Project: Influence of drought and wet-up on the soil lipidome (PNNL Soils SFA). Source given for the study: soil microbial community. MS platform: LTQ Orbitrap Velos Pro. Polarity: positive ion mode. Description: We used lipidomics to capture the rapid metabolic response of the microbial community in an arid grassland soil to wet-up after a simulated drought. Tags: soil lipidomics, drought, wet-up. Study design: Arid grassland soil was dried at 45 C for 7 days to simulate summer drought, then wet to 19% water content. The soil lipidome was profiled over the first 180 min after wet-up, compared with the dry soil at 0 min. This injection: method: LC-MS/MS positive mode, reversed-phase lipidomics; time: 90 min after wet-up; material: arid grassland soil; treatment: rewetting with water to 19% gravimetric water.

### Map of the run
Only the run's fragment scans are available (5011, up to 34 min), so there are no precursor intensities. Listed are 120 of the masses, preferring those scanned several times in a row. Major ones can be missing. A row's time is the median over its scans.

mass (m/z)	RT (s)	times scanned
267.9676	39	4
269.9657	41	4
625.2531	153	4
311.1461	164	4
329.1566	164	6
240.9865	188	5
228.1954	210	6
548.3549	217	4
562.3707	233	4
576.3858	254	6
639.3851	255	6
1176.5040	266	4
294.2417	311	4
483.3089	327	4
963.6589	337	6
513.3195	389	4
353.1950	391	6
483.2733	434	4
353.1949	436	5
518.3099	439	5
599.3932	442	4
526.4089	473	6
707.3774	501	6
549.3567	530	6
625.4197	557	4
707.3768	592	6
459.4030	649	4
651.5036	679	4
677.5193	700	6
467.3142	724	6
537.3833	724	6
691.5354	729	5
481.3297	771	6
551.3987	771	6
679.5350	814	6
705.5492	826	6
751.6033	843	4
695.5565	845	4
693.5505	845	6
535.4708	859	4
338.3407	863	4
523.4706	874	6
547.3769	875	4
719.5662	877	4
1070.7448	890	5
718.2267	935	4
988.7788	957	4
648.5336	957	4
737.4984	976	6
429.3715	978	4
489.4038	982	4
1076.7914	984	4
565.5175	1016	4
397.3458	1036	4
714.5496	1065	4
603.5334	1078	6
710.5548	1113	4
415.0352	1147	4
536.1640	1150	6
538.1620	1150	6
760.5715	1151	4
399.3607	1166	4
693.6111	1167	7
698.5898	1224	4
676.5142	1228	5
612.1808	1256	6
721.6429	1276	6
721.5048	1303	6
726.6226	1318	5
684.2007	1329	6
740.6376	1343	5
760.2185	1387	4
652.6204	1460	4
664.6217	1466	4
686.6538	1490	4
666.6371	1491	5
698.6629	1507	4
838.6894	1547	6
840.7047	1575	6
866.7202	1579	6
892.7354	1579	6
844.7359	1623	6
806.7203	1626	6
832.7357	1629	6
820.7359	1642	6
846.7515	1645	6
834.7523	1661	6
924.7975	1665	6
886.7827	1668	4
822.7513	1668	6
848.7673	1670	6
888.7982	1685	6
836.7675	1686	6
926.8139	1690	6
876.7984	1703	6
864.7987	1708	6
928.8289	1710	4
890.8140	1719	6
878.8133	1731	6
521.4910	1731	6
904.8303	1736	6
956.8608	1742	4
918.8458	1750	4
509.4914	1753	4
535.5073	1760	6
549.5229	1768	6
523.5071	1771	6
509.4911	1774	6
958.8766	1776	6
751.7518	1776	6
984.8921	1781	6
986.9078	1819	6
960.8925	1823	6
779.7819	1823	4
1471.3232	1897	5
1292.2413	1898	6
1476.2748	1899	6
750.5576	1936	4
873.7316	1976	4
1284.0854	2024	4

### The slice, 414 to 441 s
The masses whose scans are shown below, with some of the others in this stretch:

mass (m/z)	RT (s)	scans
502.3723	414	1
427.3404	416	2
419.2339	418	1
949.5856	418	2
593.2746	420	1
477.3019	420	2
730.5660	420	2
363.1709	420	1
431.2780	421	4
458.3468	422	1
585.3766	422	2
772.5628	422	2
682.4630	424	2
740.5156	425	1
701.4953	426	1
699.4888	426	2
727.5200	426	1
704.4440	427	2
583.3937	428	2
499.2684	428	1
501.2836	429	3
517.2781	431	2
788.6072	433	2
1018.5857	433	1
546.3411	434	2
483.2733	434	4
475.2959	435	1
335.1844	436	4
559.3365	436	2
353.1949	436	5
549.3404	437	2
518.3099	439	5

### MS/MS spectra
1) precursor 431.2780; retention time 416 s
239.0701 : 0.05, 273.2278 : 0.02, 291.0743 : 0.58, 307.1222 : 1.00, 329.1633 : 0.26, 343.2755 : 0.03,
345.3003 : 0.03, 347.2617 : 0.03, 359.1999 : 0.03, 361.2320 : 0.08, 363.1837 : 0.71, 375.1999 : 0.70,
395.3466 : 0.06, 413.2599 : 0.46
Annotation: The ion is C26H39O5+. A better scan would help confirm this. Much of the strong signal is not assigned to this ion.

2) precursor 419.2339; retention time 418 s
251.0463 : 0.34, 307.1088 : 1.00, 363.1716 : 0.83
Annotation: [M+H]+ of C24H35O4P; a weak lead is CC(C)(C)c1ccc(OP(=O)(O)Oc2ccccc2C(C)(C)C)c(C(C)(C)C)c1 or something close to it. Class: Organic phosphoric acids and derivatives.
Fragment ions: 251.0463 C12H12O4P+; 307.1088 C16H20O4P+; 363.1716 C20H28O4P+
Ranked candidates for C24H35O4P [M+H]+: CC(C)(C)c1ccc(OP(=O)(O)Oc2ccccc2C(C)(C)C)c(C(C)(C)C)c1 (22%); CC(C)(C)c1ccc(OP(=O)(O)Oc2ccc(C(C)(C)C)cc2C(C)(C)C)cc1 (in silico) (5%); something else (73%)

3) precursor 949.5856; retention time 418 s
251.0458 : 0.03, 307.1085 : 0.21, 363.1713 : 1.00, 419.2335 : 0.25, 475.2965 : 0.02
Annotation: Tentative composition C56H87O8P2+.
Fragment ions: 307.1085 C16H20O4P+; 363.1713 C20H28O4P+; 419.2335 C24H36O4P+

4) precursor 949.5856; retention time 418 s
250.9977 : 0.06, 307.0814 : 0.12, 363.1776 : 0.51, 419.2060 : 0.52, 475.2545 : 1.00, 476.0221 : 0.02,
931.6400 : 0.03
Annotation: Tentative composition C56H87O8P2+. A better scan would help confirm this.

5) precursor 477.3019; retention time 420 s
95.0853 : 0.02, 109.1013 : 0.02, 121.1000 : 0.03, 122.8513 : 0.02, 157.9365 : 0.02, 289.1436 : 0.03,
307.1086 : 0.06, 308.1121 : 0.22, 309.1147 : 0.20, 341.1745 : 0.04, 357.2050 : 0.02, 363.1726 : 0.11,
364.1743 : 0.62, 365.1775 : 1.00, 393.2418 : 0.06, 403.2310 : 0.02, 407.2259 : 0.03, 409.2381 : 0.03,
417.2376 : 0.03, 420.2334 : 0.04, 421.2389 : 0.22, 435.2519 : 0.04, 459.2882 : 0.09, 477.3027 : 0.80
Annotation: Precursor loses C4H8 to 421.2389.

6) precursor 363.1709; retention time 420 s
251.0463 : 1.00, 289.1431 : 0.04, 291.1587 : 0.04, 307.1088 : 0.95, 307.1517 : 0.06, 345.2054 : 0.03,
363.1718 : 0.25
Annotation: Tentative composition C20H28O4P+. Class: Organic phosphoric acids and derivatives.
Fragment ions: 251.0463 C12H12O4P+; 307.1088 C16H20O4P+; 363.1718 C20H28O4P+ precursor
Ranked candidates for C20H27O4P [M+H]+: bis(4-tert-butylphenyl) hydrogen phosphate, CC(C)(C)c1ccc(OP(=O)(O)Oc2ccc(C(C)(C)C)cc2)cc1 (17%); dibutyl (4-phenylphenyl) phosphate, CCCCOP(=O)(OCCCC)Oc1ccc(-c2ccccc2)cc1 (6%); bis(2-tert-butylphenyl) hydrogen phosphate, CC(C)(C)c1ccccc1OP(=O)(O)Oc1ccccc1C(C)(C)C (3%); something else (74%)

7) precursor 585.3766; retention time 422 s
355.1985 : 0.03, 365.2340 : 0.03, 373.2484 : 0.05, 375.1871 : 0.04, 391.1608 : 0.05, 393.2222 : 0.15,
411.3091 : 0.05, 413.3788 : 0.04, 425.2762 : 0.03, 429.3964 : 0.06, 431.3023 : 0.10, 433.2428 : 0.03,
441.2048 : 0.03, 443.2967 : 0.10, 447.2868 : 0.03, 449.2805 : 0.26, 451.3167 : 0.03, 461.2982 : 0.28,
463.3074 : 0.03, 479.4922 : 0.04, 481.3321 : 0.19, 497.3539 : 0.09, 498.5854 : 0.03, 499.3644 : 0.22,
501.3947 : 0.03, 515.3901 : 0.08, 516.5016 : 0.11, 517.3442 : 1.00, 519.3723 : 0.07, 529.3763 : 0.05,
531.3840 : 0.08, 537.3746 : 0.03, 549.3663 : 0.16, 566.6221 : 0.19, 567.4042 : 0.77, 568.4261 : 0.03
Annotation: The ion is C35H53O7+. A better scan would help confirm this. Much of the strong signal is not assigned to this ion.

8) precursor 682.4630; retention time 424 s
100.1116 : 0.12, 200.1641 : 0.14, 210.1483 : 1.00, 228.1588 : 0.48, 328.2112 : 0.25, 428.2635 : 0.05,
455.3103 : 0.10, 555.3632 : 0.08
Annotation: Level 2: Enniatin A | C36H63N3O9 | [M+H]+ | CCC(C)C1C(=O)OC(C(C)C)C(=O)N(C)C(C(C)CC)C(=O)OC(C(C)C)C(=O)N(C)C(C(C)CC)C(=O)OC(C(C)C)C(=O)N1C A positional isomer or stereoisomer could give the same spectrum.
Fragment ions: 100.1116 C6H14N+; 200.1641 C11H22NO2+; 210.1483 C12H20NO2+; 228.1588 C12H22NO3+; 328.2112 C17H30NO5+; 428.2635 C22H38NO7+; 455.3103 C24H43N2O6+; 555.3632 C29H51N2O8+

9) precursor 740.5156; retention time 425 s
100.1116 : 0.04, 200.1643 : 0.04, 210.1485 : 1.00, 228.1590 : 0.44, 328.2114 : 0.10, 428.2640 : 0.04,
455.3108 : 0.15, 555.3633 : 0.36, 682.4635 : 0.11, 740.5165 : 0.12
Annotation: Tentative composition C38H70N5O9+. Another ion of the same compound would help confirm this.
Fragment ions: 200.1643 C11H22NO2+; 210.1485 C12H20NO2+; 228.1590 C12H22NO3+; 455.3108 C24H43N2O6+; 555.3633 C29H51N2O8+; 682.4635 C36H64N3O9+; 740.5165 C38H70N5O9+ precursor

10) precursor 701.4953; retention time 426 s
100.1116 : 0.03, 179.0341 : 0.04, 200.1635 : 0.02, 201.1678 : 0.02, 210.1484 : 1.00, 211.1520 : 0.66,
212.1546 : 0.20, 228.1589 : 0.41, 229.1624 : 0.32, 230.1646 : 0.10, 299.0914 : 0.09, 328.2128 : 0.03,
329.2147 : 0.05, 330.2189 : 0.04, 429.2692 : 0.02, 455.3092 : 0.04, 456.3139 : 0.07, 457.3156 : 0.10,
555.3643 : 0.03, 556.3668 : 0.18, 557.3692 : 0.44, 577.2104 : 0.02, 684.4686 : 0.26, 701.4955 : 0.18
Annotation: [M+NH4]+ of C36H63N3O9; probably Enniatin A, CCC(C)C1C(=O)OC(C(C)C)C(=O)N(C)C(C(C)CC)C(=O)OC(C(C)C)C(=O)N(C)C(C(C)CC)C(=O)OC(C(C)C)C(=O)N1C or a near isomer. The selected precursor is its M+2 isotope peak.

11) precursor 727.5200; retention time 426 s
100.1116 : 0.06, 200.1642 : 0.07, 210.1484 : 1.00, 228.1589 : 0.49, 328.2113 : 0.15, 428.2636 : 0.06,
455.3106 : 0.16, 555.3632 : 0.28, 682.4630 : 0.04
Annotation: Tentative composition C38H71N4O9+.
Fragment ions: 100.1116 C6H14N+; 200.1642 C11H22NO2+; 210.1484 C12H20NO2+; 228.1589 C12H22NO3+; 328.2113 C17H30NO5+; 428.2636 C22H38NO7+; 455.3106 C24H43N2O6+; 555.3632 C29H51N2O8+; 682.4630 C36H64N3O9+

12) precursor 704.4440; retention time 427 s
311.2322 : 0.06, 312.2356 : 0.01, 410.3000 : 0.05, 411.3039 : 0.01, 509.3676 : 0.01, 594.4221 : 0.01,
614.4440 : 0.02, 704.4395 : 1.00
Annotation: Elutes with scan 8, and the two masses fit one molecule, C36H63N3O9, as [M+H]+ there and [M+Na]+ here. [M+Na]+ of C36H63N3O9; a weak lead is Enniatin A, CCC(C)C1C(=O)OC(C(C)C)C(=O)N(C)C(C(C)CC)C(=O)OC(C(C)C)C(=O)N(C)C(C(C)CC)C(=O)OC(C(C)C)C(=O)N1C or something close to it. Another ion of the same compound would help confirm this.
Fragment ions: 311.2322 C17H31N2O3+; 410.3000 C22H40N3O4+; 509.3676 C26H53O9+; 594.4221 C34H57N3NaO4+; 704.4395 C36H63N3NaO9+ precursor

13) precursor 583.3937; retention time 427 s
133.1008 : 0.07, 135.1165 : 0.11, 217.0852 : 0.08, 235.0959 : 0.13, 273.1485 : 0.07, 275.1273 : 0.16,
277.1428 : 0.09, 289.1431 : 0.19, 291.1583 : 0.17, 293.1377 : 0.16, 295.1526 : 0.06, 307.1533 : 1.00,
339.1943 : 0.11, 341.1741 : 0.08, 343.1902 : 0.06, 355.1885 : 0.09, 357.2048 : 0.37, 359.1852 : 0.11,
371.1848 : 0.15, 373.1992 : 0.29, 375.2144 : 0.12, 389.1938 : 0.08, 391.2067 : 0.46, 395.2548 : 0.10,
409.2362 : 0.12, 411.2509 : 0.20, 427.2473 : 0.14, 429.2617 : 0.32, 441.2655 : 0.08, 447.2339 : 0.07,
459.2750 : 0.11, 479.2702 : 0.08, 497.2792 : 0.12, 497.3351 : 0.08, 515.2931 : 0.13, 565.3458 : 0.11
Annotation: Low-mass fragments fit 135.1165 C10H15+, 133.1008 C10H13+.

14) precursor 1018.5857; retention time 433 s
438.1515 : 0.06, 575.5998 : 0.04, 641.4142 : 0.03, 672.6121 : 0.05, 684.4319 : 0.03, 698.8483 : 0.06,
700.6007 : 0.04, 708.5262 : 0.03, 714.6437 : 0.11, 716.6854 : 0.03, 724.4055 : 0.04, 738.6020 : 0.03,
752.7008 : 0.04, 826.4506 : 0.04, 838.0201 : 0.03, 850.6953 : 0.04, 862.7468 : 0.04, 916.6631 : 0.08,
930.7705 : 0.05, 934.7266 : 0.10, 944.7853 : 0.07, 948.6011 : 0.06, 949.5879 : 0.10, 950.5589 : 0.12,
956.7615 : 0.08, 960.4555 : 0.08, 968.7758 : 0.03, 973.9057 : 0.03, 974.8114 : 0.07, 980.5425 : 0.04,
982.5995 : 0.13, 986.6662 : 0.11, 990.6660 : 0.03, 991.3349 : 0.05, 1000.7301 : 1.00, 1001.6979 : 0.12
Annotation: Tentative composition C58H84NO14+. Another ion of the same compound would help confirm this.

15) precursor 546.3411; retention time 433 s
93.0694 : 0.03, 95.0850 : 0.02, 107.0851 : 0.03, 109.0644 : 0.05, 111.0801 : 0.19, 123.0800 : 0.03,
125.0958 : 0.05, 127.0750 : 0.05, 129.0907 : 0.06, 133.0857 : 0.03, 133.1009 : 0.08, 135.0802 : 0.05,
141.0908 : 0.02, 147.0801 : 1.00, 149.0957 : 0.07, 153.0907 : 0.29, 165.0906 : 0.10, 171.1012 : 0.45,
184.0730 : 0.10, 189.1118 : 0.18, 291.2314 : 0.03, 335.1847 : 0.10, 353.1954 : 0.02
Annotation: Tentative composition C31H48NO7+.
Fragment ions: 109.0644 C7H9O+; 111.0801 C7H11O+; 125.0958 C8H13O+; 127.0750 C7H11O2+; 129.0907 C7H13O2+; 133.1009 C10H13+; 135.0802 C9H11O+; 147.0801 C10H11O+; 149.0957 C10H13O+; 153.0907 C9H13O2+; 165.0906 C10H13O2+; 171.1012 C9H15O3+; 189.1118 C9H17O4+; 335.1847 C19H27O5+

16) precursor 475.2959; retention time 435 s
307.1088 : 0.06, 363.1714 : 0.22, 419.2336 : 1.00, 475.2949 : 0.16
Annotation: [M+H]+ of C28H43O4P; best candidate, uncertain: bis(2,4-ditert-butylphenyl) hydrogen phosphate, CC(C)(C)c1ccc(OP(=O)(O)Oc2ccc(C(C)(C)C)cc2C(C)(C)C)c(C(C)(C)C)c1.
Fragment ions: 307.1088 C16H20O4P+; 363.1714 C20H28O4P+; 419.2336 C24H36O4P+; 475.2949 C28H44O4P+ precursor
Ranked candidates for C28H43O4P [M+H]+: bis(2,4-ditert-butylphenyl) hydrogen phosphate, CC(C)(C)c1ccc(OP(=O)(O)Oc2ccc(C(C)(C)C)cc2C(C)(C)C)c(C(C)(C)C)c1 (69%); something else (31%)

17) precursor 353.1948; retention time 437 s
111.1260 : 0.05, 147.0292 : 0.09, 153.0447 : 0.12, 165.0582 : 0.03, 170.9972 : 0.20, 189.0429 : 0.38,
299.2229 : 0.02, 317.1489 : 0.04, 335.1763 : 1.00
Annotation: The ion is C19H29O6+. A better scan would help confirm this. Much of the strong signal is not assigned to this ion.

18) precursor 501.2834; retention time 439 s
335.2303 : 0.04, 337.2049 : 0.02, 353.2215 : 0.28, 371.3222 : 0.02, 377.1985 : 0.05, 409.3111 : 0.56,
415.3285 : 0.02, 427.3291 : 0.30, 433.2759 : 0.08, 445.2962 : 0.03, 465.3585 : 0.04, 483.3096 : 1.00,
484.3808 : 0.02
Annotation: Tentative composition C29H41O7+. A better scan would help confirm this. Much of the strong signal is not assigned to this ion.

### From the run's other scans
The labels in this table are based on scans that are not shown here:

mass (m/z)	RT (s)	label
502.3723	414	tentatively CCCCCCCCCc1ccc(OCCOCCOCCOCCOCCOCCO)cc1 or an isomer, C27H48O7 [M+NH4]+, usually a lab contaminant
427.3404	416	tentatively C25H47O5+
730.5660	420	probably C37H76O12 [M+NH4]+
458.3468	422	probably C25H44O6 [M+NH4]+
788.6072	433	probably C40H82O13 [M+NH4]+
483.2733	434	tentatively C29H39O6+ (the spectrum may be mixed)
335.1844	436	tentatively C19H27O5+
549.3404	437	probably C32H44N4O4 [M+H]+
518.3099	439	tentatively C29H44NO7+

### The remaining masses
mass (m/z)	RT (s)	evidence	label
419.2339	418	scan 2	tentatively CC(C)(C)c1ccc(OP(=O)(O)Oc2ccccc2C(C)(C)C)c(C(C)(C)C)c1 or an isomer, C24H35O4P [M+H]+, usually a lab contaminant
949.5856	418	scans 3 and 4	tentatively C56H87O8P2+
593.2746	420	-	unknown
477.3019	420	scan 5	unknown
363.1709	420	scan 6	tentatively C20H28O4P+
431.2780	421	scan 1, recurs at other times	probably C26H39O5+ (the spectrum may be mixed) (perhaps background, or a peak's tail)
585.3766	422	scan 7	probably C35H53O7+ (the spectrum may be mixed)
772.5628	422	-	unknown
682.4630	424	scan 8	putatively Enniatin A or an isomer, C36H63N3O9 [M+H]+
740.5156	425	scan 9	tentatively C38H70N5O9+
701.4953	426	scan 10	perhaps an isotope peak of C36H67N4O9+
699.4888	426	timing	probably [M+NH4]+ of the molecule that gives 682.4630 (putatively Enniatin A or an isomer)
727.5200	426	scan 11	tentatively C38H71N4O9+
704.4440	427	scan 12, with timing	probably [M+Na]+ of the molecule that gives 682.4630 (putatively Enniatin A or an isomer)
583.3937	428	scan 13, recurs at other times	unknown (perhaps background, or a peak's tail)
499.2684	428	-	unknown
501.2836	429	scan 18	tentatively C29H41O7+ (the spectrum may be mixed)
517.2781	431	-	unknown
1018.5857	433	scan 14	tentatively C58H84NO14+
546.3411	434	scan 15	tentatively C31H48NO7+
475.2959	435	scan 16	tentatively bis(2,4-ditert-butylphenyl) hydrogen phosphate, C28H43O4P [M+H]+, usually a lab contaminant
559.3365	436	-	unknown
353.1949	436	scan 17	probably C19H29O6+ (the spectrum may be mixed)

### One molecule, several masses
- At 424 s, 3 masses probably come from one molecule, putatively Enniatin A or an isomer (C36H63N3O9): 682.4630 [M+H]+, 704.4440 [M+Na]+ and 699.4888 [M+NH4]+.